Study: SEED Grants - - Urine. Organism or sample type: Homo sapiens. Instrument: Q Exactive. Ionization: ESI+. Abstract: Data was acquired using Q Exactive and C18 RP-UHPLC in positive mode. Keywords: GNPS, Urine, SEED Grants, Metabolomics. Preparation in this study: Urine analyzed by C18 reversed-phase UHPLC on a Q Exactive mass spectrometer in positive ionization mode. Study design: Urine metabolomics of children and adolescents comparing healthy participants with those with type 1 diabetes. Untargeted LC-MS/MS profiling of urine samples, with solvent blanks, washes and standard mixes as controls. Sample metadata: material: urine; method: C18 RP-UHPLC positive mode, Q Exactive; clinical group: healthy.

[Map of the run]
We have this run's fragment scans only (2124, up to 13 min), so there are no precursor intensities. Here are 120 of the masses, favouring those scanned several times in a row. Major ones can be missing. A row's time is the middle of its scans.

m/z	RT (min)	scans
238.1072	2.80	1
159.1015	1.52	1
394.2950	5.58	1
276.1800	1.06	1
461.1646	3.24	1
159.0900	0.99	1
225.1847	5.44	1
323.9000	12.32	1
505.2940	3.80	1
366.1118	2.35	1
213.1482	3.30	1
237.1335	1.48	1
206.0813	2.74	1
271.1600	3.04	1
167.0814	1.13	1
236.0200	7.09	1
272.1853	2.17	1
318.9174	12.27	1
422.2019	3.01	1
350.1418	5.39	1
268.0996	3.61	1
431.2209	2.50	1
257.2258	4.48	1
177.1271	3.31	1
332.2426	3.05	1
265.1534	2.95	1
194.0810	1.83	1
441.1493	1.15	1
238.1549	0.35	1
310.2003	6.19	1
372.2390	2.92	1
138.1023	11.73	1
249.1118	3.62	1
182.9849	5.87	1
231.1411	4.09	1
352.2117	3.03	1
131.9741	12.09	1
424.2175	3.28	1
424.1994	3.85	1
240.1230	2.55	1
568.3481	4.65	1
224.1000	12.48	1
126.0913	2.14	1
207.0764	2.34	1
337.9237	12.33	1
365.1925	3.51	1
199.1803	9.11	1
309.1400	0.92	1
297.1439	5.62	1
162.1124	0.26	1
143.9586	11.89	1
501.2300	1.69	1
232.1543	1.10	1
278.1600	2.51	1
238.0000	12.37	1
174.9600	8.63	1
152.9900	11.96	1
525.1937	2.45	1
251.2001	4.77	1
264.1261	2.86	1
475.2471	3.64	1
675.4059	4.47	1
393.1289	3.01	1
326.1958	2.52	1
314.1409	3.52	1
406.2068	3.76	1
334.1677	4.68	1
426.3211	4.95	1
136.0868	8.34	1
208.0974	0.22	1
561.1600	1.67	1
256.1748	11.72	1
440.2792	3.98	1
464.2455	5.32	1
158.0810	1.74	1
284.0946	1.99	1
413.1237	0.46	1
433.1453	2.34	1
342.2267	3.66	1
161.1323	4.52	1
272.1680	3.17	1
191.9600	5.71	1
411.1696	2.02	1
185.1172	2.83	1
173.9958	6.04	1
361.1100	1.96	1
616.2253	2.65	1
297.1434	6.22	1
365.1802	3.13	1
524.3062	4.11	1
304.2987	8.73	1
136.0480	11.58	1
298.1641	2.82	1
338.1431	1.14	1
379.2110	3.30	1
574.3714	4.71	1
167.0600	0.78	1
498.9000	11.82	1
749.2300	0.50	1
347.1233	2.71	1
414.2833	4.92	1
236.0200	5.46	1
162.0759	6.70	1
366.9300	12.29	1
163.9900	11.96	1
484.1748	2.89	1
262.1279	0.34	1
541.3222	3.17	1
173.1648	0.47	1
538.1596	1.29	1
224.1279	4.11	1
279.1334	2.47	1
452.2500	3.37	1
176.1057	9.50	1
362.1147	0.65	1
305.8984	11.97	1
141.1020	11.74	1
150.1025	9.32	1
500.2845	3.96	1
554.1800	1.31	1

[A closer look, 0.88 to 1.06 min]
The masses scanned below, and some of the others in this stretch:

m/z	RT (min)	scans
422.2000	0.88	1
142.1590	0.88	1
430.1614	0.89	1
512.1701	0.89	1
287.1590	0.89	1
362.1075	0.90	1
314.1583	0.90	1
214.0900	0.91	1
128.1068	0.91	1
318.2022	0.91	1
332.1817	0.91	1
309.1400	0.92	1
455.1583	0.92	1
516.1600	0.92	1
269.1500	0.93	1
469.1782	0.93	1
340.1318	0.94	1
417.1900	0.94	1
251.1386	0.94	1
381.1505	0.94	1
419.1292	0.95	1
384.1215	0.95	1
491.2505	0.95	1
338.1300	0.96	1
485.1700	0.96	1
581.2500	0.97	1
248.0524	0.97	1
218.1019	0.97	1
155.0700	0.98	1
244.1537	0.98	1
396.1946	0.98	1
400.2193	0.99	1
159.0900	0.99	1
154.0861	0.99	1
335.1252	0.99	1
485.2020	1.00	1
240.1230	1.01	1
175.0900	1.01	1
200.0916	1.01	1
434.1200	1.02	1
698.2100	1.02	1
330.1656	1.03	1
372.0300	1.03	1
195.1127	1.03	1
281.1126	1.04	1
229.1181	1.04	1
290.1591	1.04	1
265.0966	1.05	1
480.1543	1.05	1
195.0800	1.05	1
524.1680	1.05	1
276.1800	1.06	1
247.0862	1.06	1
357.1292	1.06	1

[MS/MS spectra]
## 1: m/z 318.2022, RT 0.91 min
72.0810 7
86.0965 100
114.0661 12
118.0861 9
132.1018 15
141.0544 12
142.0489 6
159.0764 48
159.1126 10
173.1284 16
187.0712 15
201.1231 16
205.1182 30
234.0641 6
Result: Tentative composition C14H28N3O5+. Estimated probability 0.59.
Assigned peaks: 205.1182 C8H17N2O4+; 201.1231 C9H17N2O3+; 187.0712 C7H11N2O4+; 173.1284 C8H17N2O2+; 159.1126 C7H15N2O2+; 159.0764 C6H11N2O3+; 142.0489 C6H8NO3+; 141.0544 C7H9O3+; 132.1018 C6H14NO2+; 118.0861 C5H12NO2+; 114.0661 C4H8N3O+; 86.0965 C5H12N+; 72.0810 C4H10N+
Ranked candidates for C14H27N3O5 [M+H]+: 0.15 Leu-Ser-Val, CC(C)CC(N)C(=O)NC(CO)C(=O)NC(C(=O)O)C(C)C; 0.08 Ile-Ser-Val, CCC(C)C(N)C(=O)NC(CO)C(=O)NC(C(=O)O)C(C)C; 0.07 Ser-Leu-Val, CC(C)CC(NC(=O)C(N)CO)C(=O)NC(C(=O)O)C(C)C; 0.07 Ser-Ile-Val, CCC(C)C(NC(=O)C(N)CO)C(=O)NC(C(=O)O)C(C)C; 0.04 Leu-Val-Ser, CC(C)CC(N)C(=O)NC(C(=O)NC(CO)C(=O)O)C(C)C; 0.59 none of these

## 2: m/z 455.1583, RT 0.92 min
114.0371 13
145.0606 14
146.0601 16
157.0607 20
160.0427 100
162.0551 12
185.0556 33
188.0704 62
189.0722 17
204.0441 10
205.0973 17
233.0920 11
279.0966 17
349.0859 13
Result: Ion C19H27N4O7S+, likely [M+H]+ of C19H26N4O7S; structure open. Estimated probability 0.86.
Assigned peaks: 349.0859 C16H17N2O5S+; 279.0966 C13H15N2O5+; 233.0920 C12H13N2O3+; 205.0973 C11H13N2O2+; 188.0704 C11H10NO2+; 185.0556 C7H9N2O4+; 162.0551 C9H8NO2+; 160.0427 C6H10NO2S+; 157.0607 C6H9N2O3+; 146.0601 C9H8NO+; 145.0606 C5H9N2O3+; 114.0371 C5H8NS+
Ranked candidates for C19H26N4O7S [M+H]+: 0.15 CC(NC(=O)C(NC(=O)C(N)c1ccc(O)cc1)C1NC(C(=O)O)C(C)(C)S1)C(=O)O (in silico); 0.85 none of these

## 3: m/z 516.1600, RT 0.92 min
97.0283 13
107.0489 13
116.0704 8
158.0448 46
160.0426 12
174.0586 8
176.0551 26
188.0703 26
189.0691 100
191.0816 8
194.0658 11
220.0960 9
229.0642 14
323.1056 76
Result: Low-mass fragments fit 116.0704 C5H10NO2+. Ranked ion formulas (unconfirmed): C24H26N3O10+ 0.10.

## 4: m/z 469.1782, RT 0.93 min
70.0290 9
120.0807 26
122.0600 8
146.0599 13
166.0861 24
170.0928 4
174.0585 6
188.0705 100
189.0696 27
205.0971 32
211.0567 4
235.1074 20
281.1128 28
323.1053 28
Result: Low-mass fragments fit 120.0807 C8H10N+, 70.0290 C3H4NO+. Often a marker: 120.0807 (phenylalanine immonium); isomers are possible. Ranked ion formulas (unconfirmed): C25H29N2O5S+ 0.26.

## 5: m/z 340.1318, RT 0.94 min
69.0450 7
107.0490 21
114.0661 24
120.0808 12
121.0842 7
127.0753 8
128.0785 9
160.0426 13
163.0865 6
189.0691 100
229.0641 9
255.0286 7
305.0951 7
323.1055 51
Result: Likely CC1(C)SC(CNC(=O)C(N)c2ccc(O)cc2)NC1C(=O)O (C15H21N3O4S, [M+H]+). Estimated probability 0.70. Likely class: Carboxylic acids and derivatives.
Assigned peaks: 323.1055 C15H19N2O4S+; 305.0951 C15H17N2O3S+; 229.0641 C9H13N2O3S+; 189.0691 C7H13N2O2S+ (*NCC1NC(C(=O)O)C(C)(C)S1); 163.0865 C9H11N2O+; 160.0426 C6H10NO2S+ (*C1NC(C(=O)O)C(C)(C)S1); 127.0753 C7H11O2+; 120.0808 C8H10N+; 114.0661 C4H8N3O+; 107.0490 C7H7O+; 69.0450 C3H5N2+
Ranked candidates for C15H21N3O4S [M+H]+: 0.70 CC1(C)SC(CNC(=O)C(N)c2ccc(O)cc2)NC1C(=O)O; 0.30 none of these

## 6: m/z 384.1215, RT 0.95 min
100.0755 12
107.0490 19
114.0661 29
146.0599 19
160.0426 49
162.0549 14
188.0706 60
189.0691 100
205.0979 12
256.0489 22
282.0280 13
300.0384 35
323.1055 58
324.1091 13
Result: Low-mass fragments fit 114.0661 C4H8N3O+.

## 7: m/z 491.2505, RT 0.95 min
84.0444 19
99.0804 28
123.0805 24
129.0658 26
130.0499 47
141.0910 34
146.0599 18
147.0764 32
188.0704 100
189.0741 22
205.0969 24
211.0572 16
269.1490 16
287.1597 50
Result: Ion C24H35N4O7+, likely [M+H]+ of C24H34N4O7; structure open. Estimated probability 0.80. Likely class: Carboxylic acids and derivatives.
Assigned peaks: 287.1597 C13H23N2O5+; 269.1490 C13H21N2O4+; 211.0572 C5H11N2O7+; 205.0969 C11H13N2O2+; 188.0704 C11H10NO2+; 147.0764 C5H11N2O3+; 146.0599 C9H8NO+; 141.0910 C8H13O2+; 130.0499 C5H8NO3+; 129.0658 C5H9N2O2+; 123.0805 C8H11O+; 99.0804 C6H11O+; 84.0444 C4H6NO+

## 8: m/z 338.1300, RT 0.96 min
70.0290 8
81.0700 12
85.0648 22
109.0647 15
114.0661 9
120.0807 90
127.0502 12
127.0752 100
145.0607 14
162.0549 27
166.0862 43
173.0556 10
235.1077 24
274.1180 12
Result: Low-mass fragments fit 173.0556 C6H9N2O4+, 145.0607 C5H9N2O3+, 127.0502 C5H7N2O2+, 120.0807 C8H10N+, 114.0661 C4H8N3O+, 85.0648 C5H9O+, 81.0700 C6H9+, 70.0290 C3H4NO+. Often a marker: 120.0807 (phenylalanine immonium); isomers are possible.

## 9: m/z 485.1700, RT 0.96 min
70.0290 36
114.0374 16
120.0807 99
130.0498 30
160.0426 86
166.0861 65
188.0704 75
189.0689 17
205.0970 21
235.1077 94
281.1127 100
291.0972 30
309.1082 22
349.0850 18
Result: Low-mass fragments fit 130.0498 C5H8NO3+, 120.0807 C8H10N+, 70.0290 C3H4NO+. Often a marker: 120.0807 (phenylalanine immonium); isomers are possible. Ranked ion formulas (unconfirmed): C20H29N4O8S+ 0.09.

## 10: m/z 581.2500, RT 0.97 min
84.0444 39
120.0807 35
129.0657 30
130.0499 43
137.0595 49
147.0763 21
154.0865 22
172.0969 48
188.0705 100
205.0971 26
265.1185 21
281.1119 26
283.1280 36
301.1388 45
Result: Low-mass fragments fit 172.0969 C8H14NO3+, 154.0865 C8H12NO2+, 147.0763 C5H11N2O3+, 130.0499 C5H8NO3+, 129.0657 C5H9N2O2+, 120.0807 C8H10N+, 84.0444 C4H6NO+. Often a marker: 120.0807 (phenylalanine immonium), 84.0444 (glutamate or glutamine fragment); isomers are possible.

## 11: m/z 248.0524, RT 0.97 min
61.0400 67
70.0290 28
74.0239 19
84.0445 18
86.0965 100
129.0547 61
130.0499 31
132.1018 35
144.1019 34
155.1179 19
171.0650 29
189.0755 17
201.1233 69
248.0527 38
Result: Low-mass fragments fit 130.0499 C5H8NO3+, 129.0547 C6H9O3+, 84.0445 C4H6NO+, 74.0239 C2H4NO2+, 70.0290 C3H4NO+. Often a marker: 84.0445 (glutamate or glutamine fragment); isomers are possible.

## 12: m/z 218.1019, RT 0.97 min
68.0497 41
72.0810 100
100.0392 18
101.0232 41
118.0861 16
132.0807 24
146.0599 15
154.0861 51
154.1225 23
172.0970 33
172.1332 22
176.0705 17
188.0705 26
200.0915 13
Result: Tentatively 2-(3-carboxypropanoylamino)-3-methylbutanoic acid, CC(C)C(NC(=O)CCC(=O)O)C(=O)O (C9H15NO5, [M+H]+). Estimated probability 0.67. Likely class: Carboxylic acids and derivatives.
Assigned peaks: 200.0915 C9H14NO4+; 172.0970 C8H14NO3+; 154.0861 C8H12NO2+; 146.0599 C9H8NO+; 118.0861 C5H12NO2+; 101.0232 C4H5O3+; 100.0392 C4H6NO2+; 72.0810 C4H10N+; 68.0497 C4H6N+
Ranked candidates for C9H15NO5 [M+H]+: 0.67 2-(3-carboxypropanoylamino)-3-methylbutanoic acid, CC(C)C(NC(=O)CCC(=O)O)C(=O)O; 0.04 N-(3-carboxypropanoyl)-norvaline, CCCC(NC(=O)CCC(=O)O)C(=O)O; 0.29 none of these

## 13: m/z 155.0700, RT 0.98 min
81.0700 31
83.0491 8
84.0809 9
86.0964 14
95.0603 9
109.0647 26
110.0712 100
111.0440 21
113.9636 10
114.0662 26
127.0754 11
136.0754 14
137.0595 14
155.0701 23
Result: Precursor loses H2O to 137.0595, CO to 127.0754, CH2O2 to 109.0647, C2H2O3 to 81.0700. Low-mass fragments fit 127.0754 C7H11O2+, 114.0662 C4H8N3O+, 110.0712 C5H8N3+, 95.0603 C5H7N2+, 81.0700 C6H9+. Often a marker: 110.0712 (histidine immonium); isomers are possible.

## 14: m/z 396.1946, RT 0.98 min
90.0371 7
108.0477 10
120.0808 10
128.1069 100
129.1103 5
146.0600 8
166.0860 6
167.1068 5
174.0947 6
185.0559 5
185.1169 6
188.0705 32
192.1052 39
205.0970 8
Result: Low-mass fragments fit 120.0808 C8H10N+. Ranked ion formulas (unconfirmed): C19H30N3O4S+ 0.36.

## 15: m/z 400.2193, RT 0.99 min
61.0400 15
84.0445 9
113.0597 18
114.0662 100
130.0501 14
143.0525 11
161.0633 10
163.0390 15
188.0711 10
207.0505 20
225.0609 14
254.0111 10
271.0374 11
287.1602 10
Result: Low-mass fragments fit 130.0501 C5H8NO3+, 114.0662 C4H8N3O+, 84.0445 C4H6NO+.

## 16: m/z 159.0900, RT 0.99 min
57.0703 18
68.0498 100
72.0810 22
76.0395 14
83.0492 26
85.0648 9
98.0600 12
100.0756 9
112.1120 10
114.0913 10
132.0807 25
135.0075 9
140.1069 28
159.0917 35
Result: Ion C10H11N2+, likely [M+H]+ of C10H10N2; structure open.

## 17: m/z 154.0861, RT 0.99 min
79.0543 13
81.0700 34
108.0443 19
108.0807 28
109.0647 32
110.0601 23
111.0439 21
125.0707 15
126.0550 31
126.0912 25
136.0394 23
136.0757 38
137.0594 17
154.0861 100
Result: Tentative composition C8H12NO2+. Estimated probability 0.78.
Assigned peaks: 154.0861 C8H12NO2+ (precursor); 137.0594 C8H9O2+; 136.0757 C8H10NO+; 126.0912 C7H12NO+; 126.0550 C6H8NO2+; 111.0439 C6H7O2+; 110.0601 C6H8NO+; 109.0647 C7H9O+; 108.0807 C7H10N+; 108.0443 C6H6NO+; 81.0700 C6H9+; 79.0543 C6H7+

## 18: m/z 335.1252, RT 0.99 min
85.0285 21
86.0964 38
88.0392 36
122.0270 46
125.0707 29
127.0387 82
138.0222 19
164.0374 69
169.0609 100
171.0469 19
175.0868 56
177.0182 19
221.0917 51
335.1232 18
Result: Likely calcium adduct ion: CaC13H24N2O4Na+. Estimated probability 0.52.

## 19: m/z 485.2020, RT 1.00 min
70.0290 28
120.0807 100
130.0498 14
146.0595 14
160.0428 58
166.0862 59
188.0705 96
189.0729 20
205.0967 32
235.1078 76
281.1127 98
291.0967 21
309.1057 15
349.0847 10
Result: Ion C24H29N4O7+, likely [M+H]+ of C24H28N4O7; structure open. Estimated probability 0.77.
Assigned peaks: 291.0967 C14H15N2O5+; 281.1127 C13H17N2O5+; 235.1078 C12H15N2O3+; 205.0967 C11H13N2O2+; 188.0705 C11H10NO2+; 166.0862 C9H12NO2+; 146.0595 C9H8NO+; 130.0498 C5H8NO3+; 120.0807 C8H10N+; 70.0290 C3H4NO+
Ranked candidates: 0.06 NC(Cc1ccccc1)C(=O)NCC(=O)NC(CC(=O)O)C(=O)NC(Cc1ccccc1)C(=O)O as [M+H]+ (in silico); 0.05 O=C(O)CC(NC(Cc1c[nH]c2ccccc12)C(=O)O)C(=O)NC(Cc1ccccc1)C(=O)O as [M+NH4]+ (in silico); 0.89 none of these

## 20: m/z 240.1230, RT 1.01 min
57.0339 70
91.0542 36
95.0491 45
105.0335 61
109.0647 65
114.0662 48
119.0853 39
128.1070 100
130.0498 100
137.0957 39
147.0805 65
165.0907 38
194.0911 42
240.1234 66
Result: Ion C12H18NO4+, likely [M+H]+ of C12H17NO4; structure open. Estimated probability 0.85. Likely class: Carboxylic acids and derivatives.
Assigned peaks: 240.1234 C12H18NO4+ (precursor); 165.0907 C10H13O2+; 147.0805 C10H11O+; 137.0957 C9H13O+; 130.0498 C5H8NO3+; 128.1070 C7H14NO+; 119.0853 C9H11+; 109.0647 C7H9O+; 105.0335 C7H5O+; 95.0491 C6H7O+; 91.0542 C7H7+; 57.0339 C3H5O+

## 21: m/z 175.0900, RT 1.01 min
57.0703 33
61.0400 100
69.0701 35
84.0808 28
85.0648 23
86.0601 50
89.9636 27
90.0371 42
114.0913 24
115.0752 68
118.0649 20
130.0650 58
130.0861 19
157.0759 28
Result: Low-mass fragments fit 86.0601 C4H8NO+, 85.0648 C5H9O+, 84.0808 C5H10N+, 69.0701 C5H9+, 57.0703 C4H9+. Often a marker: 84.0808 (lysine or pipecolate immonium); isomers are possible.

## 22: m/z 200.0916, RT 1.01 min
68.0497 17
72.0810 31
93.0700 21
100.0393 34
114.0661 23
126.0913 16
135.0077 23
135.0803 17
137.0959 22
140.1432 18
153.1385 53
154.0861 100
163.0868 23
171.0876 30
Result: Comes out with scan 12, and together they fit one molecule, C9H15NO5, as [M+H]+ there and [M+H-H2O]+ here. So this ion is probably C9H14NO4+.

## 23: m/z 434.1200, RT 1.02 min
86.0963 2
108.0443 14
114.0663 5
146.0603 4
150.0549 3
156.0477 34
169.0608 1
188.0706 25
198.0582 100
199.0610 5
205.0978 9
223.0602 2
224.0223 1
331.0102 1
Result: Tentative composition C16H24N3O9S+. Estimated probability 0.57.
Assigned peaks: 205.0978 C11H13N2O2+; 198.0582 C9H12NO2S+; 188.0706 C11H10NO2+; 156.0477 C7H10NOS+; 114.0663 C4H8N3O+; 108.0443 C6H6NO+

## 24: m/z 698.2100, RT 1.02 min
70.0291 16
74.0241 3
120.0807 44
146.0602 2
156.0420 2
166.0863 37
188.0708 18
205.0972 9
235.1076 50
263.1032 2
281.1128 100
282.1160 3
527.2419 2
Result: Low-mass fragments fit 120.0807 C8H10N+, 70.0291 C3H4NO+. Often a marker: 120.0807 (phenylalanine immonium); isomers are possible.

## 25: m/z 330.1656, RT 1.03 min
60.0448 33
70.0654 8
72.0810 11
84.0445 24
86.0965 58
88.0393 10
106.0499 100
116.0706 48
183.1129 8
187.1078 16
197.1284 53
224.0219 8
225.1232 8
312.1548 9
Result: Ion formula C14H24N3O6+; adduct and structure open. Estimated probability 0.97.
Assigned peaks: 312.1548 C14H22N3O5+; 225.1232 C11H17N2O3+; 197.1284 C10H17N2O2+; 187.1078 C8H15N2O3+; 183.1129 C9H15N2O2+; 116.0706 C5H10NO2+; 106.0499 C3H8NO3+; 88.0393 C3H6NO2+; 86.0965 C5H12N+; 84.0445 C4H6NO+; 72.0810 C4H10N+; 70.0654 C4H8N+; 60.0448 C2H6NO+

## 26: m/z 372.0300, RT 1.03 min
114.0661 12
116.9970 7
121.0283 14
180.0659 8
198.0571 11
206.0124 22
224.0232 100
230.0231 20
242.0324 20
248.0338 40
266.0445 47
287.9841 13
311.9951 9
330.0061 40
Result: Low-mass fragments fit 114.0661 C4H8N3O+.

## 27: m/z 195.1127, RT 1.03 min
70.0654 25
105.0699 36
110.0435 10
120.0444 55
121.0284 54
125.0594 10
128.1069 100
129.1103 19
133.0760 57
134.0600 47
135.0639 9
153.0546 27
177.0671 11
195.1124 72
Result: Ion C10H15N2O2+, likely [M+H]+ of C10H14N2O2; structure open. Estimated probability 0.88.
Assigned peaks: 195.1124 C10H15N2O2+ (precursor); 134.0600 C8H8NO+; 133.0760 C8H9N2+; 128.1069 C7H14NO+; 125.0594 C7H9O2+; 121.0284 C7H5O2+; 120.0444 C7H6NO+; 105.0699 C8H9+; 70.0654 C4H8N+

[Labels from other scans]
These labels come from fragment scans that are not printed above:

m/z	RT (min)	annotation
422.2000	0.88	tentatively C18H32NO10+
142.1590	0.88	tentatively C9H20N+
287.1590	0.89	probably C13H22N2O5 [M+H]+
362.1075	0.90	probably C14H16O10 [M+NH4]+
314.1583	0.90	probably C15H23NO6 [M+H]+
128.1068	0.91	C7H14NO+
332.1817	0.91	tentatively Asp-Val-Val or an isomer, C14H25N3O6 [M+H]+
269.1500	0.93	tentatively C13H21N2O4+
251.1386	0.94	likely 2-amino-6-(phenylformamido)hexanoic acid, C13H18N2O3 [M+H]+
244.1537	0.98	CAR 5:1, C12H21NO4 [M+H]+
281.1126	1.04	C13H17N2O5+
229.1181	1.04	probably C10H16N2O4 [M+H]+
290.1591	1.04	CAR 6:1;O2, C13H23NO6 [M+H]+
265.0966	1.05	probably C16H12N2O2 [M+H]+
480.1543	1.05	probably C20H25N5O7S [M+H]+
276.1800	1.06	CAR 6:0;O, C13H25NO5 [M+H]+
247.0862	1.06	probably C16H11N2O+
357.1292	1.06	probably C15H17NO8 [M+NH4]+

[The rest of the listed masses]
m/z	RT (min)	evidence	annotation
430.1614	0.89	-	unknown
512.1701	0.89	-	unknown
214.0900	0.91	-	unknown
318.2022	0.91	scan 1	tentatively C14H28N3O5+
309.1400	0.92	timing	probably [M+Na]+ of the molecule that gives 287.1590 (C13H22N2O5)
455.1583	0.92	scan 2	probably C19H26N4O7S [M+H]+
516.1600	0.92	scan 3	unknown
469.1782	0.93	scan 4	unknown
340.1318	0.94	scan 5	likely CC1(C)SC(CNC(=O)C(N)c2ccc(O)cc2)NC1C(=O)O, C15H21N3O4S [M+H]+
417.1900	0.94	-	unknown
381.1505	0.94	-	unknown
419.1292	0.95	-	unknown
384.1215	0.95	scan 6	unknown
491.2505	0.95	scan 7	probably C24H34N4O7 [M+H]+
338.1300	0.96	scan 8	unknown
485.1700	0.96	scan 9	unknown
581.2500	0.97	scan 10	unknown
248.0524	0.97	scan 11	unknown
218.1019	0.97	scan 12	tentatively 2-(3-carboxypropanoylamino)-3-methylbutanoic acid, C9H15NO5 [M+H]+
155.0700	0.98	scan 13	unknown
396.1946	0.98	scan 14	unknown
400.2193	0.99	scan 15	unknown
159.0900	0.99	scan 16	probably C10H10N2 [M+H]+
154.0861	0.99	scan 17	tentatively C8H12NO2+
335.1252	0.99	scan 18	probably a calcium adduct ion
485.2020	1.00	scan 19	probably C24H28N4O7 [M+H]+
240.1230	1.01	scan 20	probably C12H17NO4 [M+H]+
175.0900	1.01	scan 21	unknown
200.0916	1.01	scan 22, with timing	probably [M+H-H2O]+ of the molecule that gives 218.1019 (C9H15NO5)
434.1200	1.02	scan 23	tentatively C16H24N3O9S+
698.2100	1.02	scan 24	unknown
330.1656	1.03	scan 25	C14H24N3O6+
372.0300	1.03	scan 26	unknown
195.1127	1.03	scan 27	probably C10H14N2O2 [M+H]+
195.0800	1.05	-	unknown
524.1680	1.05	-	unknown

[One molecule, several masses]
- At 0.89 min, 2 masses probably come from one molecule, C13H22N2O5: 287.1590 [M+H]+ and 309.1400 [M+Na]+.
- At 0.97 min, 2 masses probably come from one molecule, tentatively 2-(3-carboxypropanoylamino)-3-methylbutanoic acid (C9H15NO5): 218.1019 [M+H]+ and 200.0916 [M+H-H2O]+.